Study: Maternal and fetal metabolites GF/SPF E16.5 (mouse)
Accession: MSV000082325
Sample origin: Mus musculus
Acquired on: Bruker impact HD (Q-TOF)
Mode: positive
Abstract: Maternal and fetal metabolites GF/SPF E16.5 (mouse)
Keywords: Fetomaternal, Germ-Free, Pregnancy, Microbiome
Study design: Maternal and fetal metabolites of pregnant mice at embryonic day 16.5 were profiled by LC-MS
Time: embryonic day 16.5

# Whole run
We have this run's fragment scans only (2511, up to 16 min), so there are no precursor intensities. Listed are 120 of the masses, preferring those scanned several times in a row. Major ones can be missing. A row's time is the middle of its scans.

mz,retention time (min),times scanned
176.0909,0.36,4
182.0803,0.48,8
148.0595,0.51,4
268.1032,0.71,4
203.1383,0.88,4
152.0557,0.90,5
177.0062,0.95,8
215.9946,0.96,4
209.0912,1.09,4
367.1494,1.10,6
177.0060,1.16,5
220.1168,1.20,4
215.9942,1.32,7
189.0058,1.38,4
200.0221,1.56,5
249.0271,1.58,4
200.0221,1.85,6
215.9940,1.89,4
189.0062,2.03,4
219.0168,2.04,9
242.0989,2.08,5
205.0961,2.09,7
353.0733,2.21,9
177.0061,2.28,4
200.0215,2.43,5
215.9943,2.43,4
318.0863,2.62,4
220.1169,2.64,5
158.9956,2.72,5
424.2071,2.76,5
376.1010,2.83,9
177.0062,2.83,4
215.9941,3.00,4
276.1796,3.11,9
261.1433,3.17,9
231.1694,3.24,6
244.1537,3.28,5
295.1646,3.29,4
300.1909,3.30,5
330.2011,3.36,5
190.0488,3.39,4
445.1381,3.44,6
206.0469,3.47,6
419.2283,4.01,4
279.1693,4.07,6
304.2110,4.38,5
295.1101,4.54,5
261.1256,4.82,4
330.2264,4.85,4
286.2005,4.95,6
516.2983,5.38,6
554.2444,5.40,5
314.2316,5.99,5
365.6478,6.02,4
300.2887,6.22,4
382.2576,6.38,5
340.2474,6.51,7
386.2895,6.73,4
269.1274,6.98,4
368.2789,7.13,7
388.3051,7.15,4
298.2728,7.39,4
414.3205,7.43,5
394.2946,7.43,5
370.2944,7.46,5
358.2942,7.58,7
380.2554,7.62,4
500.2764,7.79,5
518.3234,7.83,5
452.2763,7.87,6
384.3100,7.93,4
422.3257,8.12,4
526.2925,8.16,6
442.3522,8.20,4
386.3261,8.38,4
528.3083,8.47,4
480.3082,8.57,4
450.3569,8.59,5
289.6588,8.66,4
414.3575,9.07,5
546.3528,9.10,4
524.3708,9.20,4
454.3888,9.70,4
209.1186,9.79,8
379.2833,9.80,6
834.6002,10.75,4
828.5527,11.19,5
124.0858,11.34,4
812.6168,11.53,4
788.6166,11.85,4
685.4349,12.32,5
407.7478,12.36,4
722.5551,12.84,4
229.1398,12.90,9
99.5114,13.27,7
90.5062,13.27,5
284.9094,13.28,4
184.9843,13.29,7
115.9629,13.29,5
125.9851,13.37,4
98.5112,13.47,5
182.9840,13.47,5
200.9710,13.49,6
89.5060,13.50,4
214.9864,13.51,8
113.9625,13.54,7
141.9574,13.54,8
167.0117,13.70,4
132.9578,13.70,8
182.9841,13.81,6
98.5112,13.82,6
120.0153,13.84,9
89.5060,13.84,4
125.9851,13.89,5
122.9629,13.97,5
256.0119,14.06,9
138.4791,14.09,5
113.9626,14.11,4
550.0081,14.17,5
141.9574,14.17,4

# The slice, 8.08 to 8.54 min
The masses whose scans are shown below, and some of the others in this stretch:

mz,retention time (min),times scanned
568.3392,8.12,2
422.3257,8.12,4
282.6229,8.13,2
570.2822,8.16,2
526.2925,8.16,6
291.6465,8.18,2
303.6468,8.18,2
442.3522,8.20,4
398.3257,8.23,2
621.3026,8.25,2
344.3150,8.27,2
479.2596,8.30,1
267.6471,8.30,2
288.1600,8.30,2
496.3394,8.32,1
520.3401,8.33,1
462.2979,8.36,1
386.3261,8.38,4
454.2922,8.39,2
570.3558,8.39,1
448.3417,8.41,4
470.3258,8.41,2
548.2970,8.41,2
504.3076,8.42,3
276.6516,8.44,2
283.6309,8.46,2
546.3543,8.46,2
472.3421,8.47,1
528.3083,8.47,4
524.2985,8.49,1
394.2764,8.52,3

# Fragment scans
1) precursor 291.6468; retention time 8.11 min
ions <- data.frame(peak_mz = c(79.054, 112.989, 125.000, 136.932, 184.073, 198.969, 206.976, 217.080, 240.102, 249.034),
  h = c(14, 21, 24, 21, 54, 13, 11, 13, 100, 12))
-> Fragments with one fitting formula: 79.054 C6H7+.

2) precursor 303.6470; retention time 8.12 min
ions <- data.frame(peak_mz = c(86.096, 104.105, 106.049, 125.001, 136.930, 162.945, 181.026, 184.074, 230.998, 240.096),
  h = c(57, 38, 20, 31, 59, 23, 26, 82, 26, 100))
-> Fragments with one fitting formula: 86.096 C5H12N+.

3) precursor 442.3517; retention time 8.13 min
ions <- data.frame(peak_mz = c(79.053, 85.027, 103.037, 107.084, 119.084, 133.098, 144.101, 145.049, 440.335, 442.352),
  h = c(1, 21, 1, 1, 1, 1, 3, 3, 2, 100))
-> [M+H]+ of CAR 18:1;O, C25H47NO5 (rule-based lipid annotation).
Fragment ions: 79.053 = C6H7+; 85.027 = C4H5O2+; 103.037 = C4H7O3+; 107.084 = C8H11+; 119.084 = C9H11+; 144.101 = C7H14NO2+; 145.049 = C6H9O4+; 442.352 = precursor

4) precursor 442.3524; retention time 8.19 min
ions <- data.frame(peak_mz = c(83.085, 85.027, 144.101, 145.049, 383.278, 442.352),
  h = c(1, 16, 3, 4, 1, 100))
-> [M+H]+ of CAR 18:1;O, C25H47NO5 (rule-based lipid annotation).
Fragment ions: 83.085 = C6H11+; 85.027 = C4H5O2+; 144.101 = C7H14NO2+; 145.049 = C6H9O4+; 383.278 = C22H39O5+ (loss of C3H9N); 442.352 = precursor

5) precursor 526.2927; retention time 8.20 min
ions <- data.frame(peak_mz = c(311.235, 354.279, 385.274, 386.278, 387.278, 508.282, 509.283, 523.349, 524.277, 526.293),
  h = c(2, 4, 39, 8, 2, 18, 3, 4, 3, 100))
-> Ion formula C27H45NO7P+; adduct and structure open. Class: Glycerophospholipids.
Fragment ions: 354.279 = C24H36NO+; 385.274 = C25H37O3+; 508.282 = C27H43NO6P+ (loss of H2O); 526.293 = precursor

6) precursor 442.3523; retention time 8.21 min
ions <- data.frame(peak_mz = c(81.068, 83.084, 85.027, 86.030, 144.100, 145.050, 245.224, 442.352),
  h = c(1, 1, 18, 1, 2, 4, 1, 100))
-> acylcarnitine; CAR 18:1;O; C25H47NO5; [M+H]+.
Fragment ions: 83.084 = C6H11+; 85.027 = C4H5O2+; 144.100 = C7H14NO2+; 145.050 = C6H9O4+; 442.352 = precursor

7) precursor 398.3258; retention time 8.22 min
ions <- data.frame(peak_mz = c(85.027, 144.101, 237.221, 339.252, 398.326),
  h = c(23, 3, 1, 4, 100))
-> [M+H]+ of CAR 16:1, C23H43NO4 (rule-based lipid annotation).
Fragment ions: 85.027 = C4H5O2+; 144.101 = C7H14NO2+; 237.221 = C16H29O+; 339.252 = C20H35O4+ (loss of C3H9N); 398.326 = precursor

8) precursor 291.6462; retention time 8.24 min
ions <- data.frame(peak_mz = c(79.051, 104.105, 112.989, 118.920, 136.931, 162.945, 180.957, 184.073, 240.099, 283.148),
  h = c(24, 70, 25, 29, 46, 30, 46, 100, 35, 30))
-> Not annotated.

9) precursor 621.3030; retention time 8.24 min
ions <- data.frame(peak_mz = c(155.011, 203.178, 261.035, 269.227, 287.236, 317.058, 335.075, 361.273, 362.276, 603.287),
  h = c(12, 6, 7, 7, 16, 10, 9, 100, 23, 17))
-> Probably LPI 20:4, C29H49O12P, as [M+H]+.
Fragment ions: 203.178 = C15H23+; 261.035 = C6H14O9P+; 269.227 = C20H29+; 287.236 = C20H31O+; 335.075 = C16H15O8+; 361.273 = C23H37O3+; 603.287 = C29H48O11P+ (loss of H2O)

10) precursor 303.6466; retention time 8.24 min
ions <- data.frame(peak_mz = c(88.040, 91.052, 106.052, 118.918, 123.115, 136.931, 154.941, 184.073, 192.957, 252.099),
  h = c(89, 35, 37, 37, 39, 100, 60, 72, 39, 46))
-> Fragments with one fitting formula: 88.040 C3H6NO2+.

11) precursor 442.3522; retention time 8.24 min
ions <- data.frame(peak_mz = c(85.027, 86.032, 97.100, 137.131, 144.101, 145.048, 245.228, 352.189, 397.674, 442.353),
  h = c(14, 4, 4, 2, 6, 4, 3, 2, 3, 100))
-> [M+H]+ of CAR 18:1;O, C25H47NO5 (rule-based lipid annotation).
Fragment ions: 85.027 = C4H5O2+; 97.100 = C7H13+; 137.131 = C10H17+; 144.101 = C7H14NO2+; 145.048 = C6H9O4+; 442.353 = precursor

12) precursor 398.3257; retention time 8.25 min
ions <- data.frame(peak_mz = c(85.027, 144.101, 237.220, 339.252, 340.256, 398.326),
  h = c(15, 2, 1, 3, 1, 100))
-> Lipid: CAR 16:1 (C23H43NO4, [M+H]+). Double-bond position and branching are not determined.
Fragment ions: 85.027 = C4H5O2+; 144.101 = C7H14NO2+; 237.220 = C16H29O+; 339.252 = C20H35O4+ (loss of C3H9N); 398.326 = precursor

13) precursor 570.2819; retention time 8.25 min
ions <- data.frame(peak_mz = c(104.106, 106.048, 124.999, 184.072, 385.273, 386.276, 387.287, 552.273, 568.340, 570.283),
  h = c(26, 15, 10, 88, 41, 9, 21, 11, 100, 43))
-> Ion formula C28H45NO9P+; adduct and structure open. Class: Glycerophospholipids.
Fragment ions: 104.106 = C5H14NO+; 106.048 = C3H8NO3+; 124.999 = C2H6O4P+; 184.072 = C5H15NO4P+; 385.273 = C25H37O3+; 387.287 = C25H39O3+; 552.273 = C28H43NO8P+ (loss of H2O); 570.283 = precursor

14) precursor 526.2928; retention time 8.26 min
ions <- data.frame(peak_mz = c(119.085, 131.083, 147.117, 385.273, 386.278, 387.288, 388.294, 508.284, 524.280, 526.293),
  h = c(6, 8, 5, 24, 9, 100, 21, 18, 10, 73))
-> Ion formula C27H45NO7P+; adduct and structure open. Class: Glycerophospholipids.
Fragment ions: 119.085 = C9H11+; 147.117 = C11H15+; 385.273 = C25H37O3+; 387.288 = C25H39O3+; 526.293 = precursor

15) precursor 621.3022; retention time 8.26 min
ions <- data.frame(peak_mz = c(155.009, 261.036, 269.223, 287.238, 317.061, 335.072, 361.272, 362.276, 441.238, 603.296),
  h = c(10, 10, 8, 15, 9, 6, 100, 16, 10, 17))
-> Probably LPI 20:4, C29H49O12P, as [M+H]+.
Fragment ions: 155.009 = C3H8O5P+; 269.223 = C20H29+; 361.272 = C23H37O3+; 441.238 = C23H38O6P+

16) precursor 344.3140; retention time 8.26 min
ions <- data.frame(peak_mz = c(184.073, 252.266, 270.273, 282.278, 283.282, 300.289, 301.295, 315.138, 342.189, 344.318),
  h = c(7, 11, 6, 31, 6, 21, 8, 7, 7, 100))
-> Ranked ion formulas (unconfirmed): C20H42NO3+ 0.51. If C20H42NO3+: fragment formulas: 300.289 C18H38NO2+, 282.278 C18H36NO+, 252.266 C17H34N+.

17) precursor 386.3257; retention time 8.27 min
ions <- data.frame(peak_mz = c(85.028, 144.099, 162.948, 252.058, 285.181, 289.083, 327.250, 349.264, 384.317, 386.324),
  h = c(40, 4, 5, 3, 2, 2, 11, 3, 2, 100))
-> acylcarnitine; CAR 15:0; C22H43NO4; [M+H]+.
Fragment ions: 85.028 = C4H5O2+; 327.250 = C19H35O4+ (loss of C3H9N); 386.324 = precursor

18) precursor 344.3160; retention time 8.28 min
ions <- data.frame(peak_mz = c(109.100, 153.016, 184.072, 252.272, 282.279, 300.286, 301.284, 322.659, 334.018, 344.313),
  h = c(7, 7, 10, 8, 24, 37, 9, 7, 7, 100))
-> Tentative composition C20H42NO3+.

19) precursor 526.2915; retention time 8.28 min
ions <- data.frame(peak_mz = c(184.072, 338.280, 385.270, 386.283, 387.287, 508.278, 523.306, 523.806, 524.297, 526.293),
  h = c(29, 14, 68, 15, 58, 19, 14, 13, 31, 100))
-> Precursor loses H2O to 508.278, C2H8NO4P to 385.270.

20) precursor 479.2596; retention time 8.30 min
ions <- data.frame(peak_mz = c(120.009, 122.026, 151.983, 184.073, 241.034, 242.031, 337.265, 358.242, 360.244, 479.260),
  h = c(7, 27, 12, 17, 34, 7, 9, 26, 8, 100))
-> Unknown.

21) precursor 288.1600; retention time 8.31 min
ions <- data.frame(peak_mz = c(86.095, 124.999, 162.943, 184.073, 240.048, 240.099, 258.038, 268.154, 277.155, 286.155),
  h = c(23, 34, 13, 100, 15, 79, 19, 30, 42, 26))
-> Precursor loses HF to 268.154. Fragments with one fitting formula: 86.095 C5H12N+.

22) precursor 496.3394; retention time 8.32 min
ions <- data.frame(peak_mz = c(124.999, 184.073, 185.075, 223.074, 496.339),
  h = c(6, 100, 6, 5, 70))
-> Ion formula C24H51NO7P+; adduct and structure open. Class: Glycerophospholipids.
Fragment ions: 124.999 = C2H6O4P+; 184.073 = C5H15NO4P+; 496.339 = precursor

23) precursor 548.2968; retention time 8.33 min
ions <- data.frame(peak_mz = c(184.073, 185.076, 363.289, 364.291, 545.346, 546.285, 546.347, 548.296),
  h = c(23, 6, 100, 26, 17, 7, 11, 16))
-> Probably LPS 20:3, C26H46NO9P, as [M+H]+.
Fragment ions: 363.289 = C23H39O3+; 548.296 = precursor

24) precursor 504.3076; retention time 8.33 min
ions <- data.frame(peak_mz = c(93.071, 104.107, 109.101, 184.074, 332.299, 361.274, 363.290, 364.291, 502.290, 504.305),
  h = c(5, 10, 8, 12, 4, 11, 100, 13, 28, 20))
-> Ion formula C25H47NO7P+; adduct and structure open. Class: Glycerophospholipids.
Fragment ions: 104.107 = C5H14NO+; 109.101 = C8H13+; 361.274 = C23H37O3+; 363.290 = C23H39O3+; 504.305 = precursor

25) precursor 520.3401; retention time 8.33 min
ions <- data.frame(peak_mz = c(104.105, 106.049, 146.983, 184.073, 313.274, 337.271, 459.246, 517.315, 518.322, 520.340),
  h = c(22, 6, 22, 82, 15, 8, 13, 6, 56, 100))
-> Likely formula C26H50NO7P ([M+H]+, ion C26H51NO7P+). Class: Glycerophospholipids.
Fragment ions: 104.105 = C5H14NO+; 106.049 = C3H8NO3+; 146.983 = C4H4O4P+; 184.073 = C5H15NO4P+; 313.274 = C19H37O3+; 337.271 = C21H37O3+; 520.340 = precursor

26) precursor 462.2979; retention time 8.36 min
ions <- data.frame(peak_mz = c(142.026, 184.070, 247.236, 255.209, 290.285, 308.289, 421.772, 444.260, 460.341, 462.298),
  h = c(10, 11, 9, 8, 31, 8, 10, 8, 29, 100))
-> Unknown.

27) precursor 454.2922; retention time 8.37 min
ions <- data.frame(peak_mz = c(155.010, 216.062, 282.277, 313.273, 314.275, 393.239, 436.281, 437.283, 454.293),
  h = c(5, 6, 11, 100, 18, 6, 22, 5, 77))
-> Lipid: LPE 16:0 (C21H44NO7P, [M+H]+).
Fragment ions: 155.010 = C3H8O5P+; 282.277 = C18H36NO+; 313.273 = C19H37O3+; 393.239 = C19H38O6P+ (loss of C2H7NO); 436.281 = C21H43NO6P+ (loss of H2O); 454.293 = precursor

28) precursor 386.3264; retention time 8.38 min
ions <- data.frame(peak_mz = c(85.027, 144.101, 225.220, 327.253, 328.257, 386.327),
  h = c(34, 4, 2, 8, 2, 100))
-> [M+H]+ of CAR 15:0, C22H43NO4 (rule-based lipid annotation).
Fragment ions: 85.027 = C4H5O2+; 144.101 = C7H14NO2+; 225.220 = C15H29O+; 327.253 = C19H35O4+ (loss of C3H9N); 386.327 = precursor

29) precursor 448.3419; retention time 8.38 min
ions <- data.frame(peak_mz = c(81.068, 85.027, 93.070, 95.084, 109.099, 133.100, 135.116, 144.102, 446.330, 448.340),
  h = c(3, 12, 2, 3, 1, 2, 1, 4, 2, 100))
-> Ion formula C27H46NO4+; adduct and structure open. Class: Fatty Acyls.
Fragment ions: 81.068 = C6H9+; 85.027 = C4H5O2+; 93.070 = C7H9+; 95.084 = C7H11+; 133.100 = C10H13+; 135.116 = C10H15+; 144.102 = C7H14NO2+; 448.340 = precursor

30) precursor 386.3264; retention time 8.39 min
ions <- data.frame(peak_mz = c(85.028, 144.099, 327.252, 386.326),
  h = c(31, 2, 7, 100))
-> acylcarnitine; CAR 15:0; C22H43NO4; [M+H]+.
Fragment ions: 85.028 = C4H5O2+; 327.252 = C19H35O4+ (loss of C3H9N); 386.326 = precursor

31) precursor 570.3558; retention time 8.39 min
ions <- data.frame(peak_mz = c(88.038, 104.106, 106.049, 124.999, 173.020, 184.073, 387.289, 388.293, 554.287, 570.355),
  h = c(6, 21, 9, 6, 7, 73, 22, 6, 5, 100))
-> Lipid: LPC 22:5 (C30H52NO7P, [M+H]+).
Fragment ions: 88.038 = C3H6NO2+; 104.106 = C5H14NO+; 106.049 = C3H8NO3+; 124.999 = C2H6O4P+; 173.020 = C3H10O6P+; 184.073 = C5H15NO4P+; 387.289 = C25H39O3+; 570.355 = precursor

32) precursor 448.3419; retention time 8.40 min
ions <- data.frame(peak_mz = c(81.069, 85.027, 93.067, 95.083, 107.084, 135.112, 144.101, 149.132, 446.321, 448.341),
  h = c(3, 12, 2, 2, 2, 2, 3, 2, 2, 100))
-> Fragments are those of a acylcarnitine. Mass fits CAR 20:4, C27H45NO4, as [M+H]+.
Fragment ions: 81.069 = C6H9+; 85.027 = C4H5O2+; 95.083 = C7H11+; 107.084 = C8H11+; 144.101 = C7H14NO2+; 149.132 = C11H17+; 448.341 = precursor

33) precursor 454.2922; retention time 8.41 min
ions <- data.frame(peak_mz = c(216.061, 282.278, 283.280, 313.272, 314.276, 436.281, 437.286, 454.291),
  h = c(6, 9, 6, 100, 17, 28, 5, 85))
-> Level 3: LPE 16:0 | C21H44NO7P | [M+H]+.
Fragment ions: 216.061 = C5H15NO6P+; 282.278 = C18H36NO+; 313.272 = C19H37O3+; 436.281 = C21H43NO6P+ (loss of H2O); 454.291 = precursor

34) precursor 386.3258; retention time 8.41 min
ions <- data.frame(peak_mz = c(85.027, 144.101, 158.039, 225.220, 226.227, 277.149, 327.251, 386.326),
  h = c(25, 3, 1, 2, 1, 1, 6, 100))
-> Level 3: CAR 15:0 | C22H43NO4 | [M+H]+.
Fragment ions: 85.027 = C4H5O2+; 144.101 = C7H14NO2+; 225.220 = C15H29O+; 327.251 = C19H35O4+ (loss of C3H9N); 386.326 = precursor

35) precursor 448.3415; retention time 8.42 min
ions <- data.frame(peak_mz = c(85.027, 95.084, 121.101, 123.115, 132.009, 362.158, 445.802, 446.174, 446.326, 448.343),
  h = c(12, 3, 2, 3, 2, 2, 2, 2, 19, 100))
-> Tentative composition C27H46NO4+.

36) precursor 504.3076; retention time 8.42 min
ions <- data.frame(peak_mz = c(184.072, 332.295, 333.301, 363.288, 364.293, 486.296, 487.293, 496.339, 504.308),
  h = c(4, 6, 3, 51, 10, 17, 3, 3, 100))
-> Ion formula C25H47NO7P+; adduct and structure open. Class: Glycerophospholipids.
Fragment ions: 184.072 = C5H15NO4P+; 332.295 = C22H38NO+; 363.288 = C23H39O3+; 486.296 = C25H45NO6P+ (loss of H2O); 504.308 = precursor

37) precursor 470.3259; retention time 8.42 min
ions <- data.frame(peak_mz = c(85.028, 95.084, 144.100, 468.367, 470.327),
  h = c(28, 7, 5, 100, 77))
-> Comes out with scan 32, and the two masses fit one molecule, C27H45NO4, as [M+H]+ there and [M+Na]+ here. Going by this scan only: Ion formula C29H44NO4+; adduct and structure open.

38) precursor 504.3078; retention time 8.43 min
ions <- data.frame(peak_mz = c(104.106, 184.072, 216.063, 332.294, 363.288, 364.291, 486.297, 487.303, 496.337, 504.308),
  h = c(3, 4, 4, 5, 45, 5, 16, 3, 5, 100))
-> Tentative composition C25H47NO7P+. Class: Glycerophospholipids.
Fragment ions: 104.106 = C5H14NO+; 184.072 = C5H15NO4P+; 332.294 = C22H38NO+; 363.288 = C23H39O3+; 486.297 = C25H45NO6P+ (loss of H2O); 504.308 = precursor

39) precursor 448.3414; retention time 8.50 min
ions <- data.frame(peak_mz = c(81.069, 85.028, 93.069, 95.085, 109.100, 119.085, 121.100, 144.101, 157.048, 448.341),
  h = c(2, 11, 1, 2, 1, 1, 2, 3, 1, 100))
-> Level 3: C27H45NO4 | [M+H]+ | CAR 20:4 or isomer. Double-bond position and branching are not determined. Compound class: acylcarnitine.
Fragment ions: 81.069 = C6H9+; 85.028 = C4H5O2+; 93.069 = C7H9+; 95.085 = C7H11+; 109.100 = C8H13+; 119.085 = C9H11+; 121.100 = C9H13+; 144.101 = C7H14NO2+; 157.048 = C7H9O4+; 448.341 = precursor

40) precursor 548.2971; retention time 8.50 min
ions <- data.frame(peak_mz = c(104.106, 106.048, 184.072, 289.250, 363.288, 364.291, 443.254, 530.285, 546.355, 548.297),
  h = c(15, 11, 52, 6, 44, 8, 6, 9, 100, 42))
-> Ion formula C26H47NO9P+; adduct and structure open. Class: Glycerophospholipids.
Fragment ions: 104.106 = C5H14NO+; 106.048 = C3H8NO3+; 184.072 = C5H15NO4P+; 289.250 = C20H33O+; 363.288 = C23H39O3+; 443.254 = C23H40O6P+; 530.285 = C26H45NO8P+ (loss of H2O); 548.297 = precursor

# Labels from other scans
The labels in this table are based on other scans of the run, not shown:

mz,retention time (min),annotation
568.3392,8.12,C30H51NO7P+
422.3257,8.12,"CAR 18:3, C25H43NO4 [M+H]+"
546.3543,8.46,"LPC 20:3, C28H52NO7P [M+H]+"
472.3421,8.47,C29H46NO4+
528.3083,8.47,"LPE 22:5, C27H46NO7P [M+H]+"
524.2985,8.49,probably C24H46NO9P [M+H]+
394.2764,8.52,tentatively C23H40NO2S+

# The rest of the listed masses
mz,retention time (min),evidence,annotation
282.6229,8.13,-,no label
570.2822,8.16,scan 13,C28H45NO9P+
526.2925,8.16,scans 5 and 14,C27H45NO7P+
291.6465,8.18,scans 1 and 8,no label
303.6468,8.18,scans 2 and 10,no label
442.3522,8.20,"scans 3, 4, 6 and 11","CAR 18:1;O, C25H47NO5 [M+H]+"
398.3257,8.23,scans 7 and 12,"CAR 16:1, C23H43NO4 [M+H]+"
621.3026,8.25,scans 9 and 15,"likely LPI 20:4, C29H49O12P [M+H]+"
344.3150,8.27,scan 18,tentatively C20H42NO3+
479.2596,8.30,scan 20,no label
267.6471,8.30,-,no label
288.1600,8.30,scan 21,no label
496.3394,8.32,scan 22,C24H51NO7P+
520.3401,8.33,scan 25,probably C26H50NO7P [M+H]+
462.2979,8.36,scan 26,no label
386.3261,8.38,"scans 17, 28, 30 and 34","CAR 15:0, C22H43NO4 [M+H]+"
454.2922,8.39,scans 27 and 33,"LPE 16:0, C21H44NO7P [M+H]+"
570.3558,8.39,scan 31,"LPC 22:5, C30H52NO7P [M+H]+"
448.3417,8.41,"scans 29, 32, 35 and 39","CAR 20:4, C27H45NO4 [M+H]+"
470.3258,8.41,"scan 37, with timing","probably C29H44NO4+, though it may just be [M+Na]+ of the molecule that gives 448.3417 (CAR 20:4)"
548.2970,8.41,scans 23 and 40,"likely LPS 20:3, C26H46NO9P [M+H]+"
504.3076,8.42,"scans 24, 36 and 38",C25H47NO7P+
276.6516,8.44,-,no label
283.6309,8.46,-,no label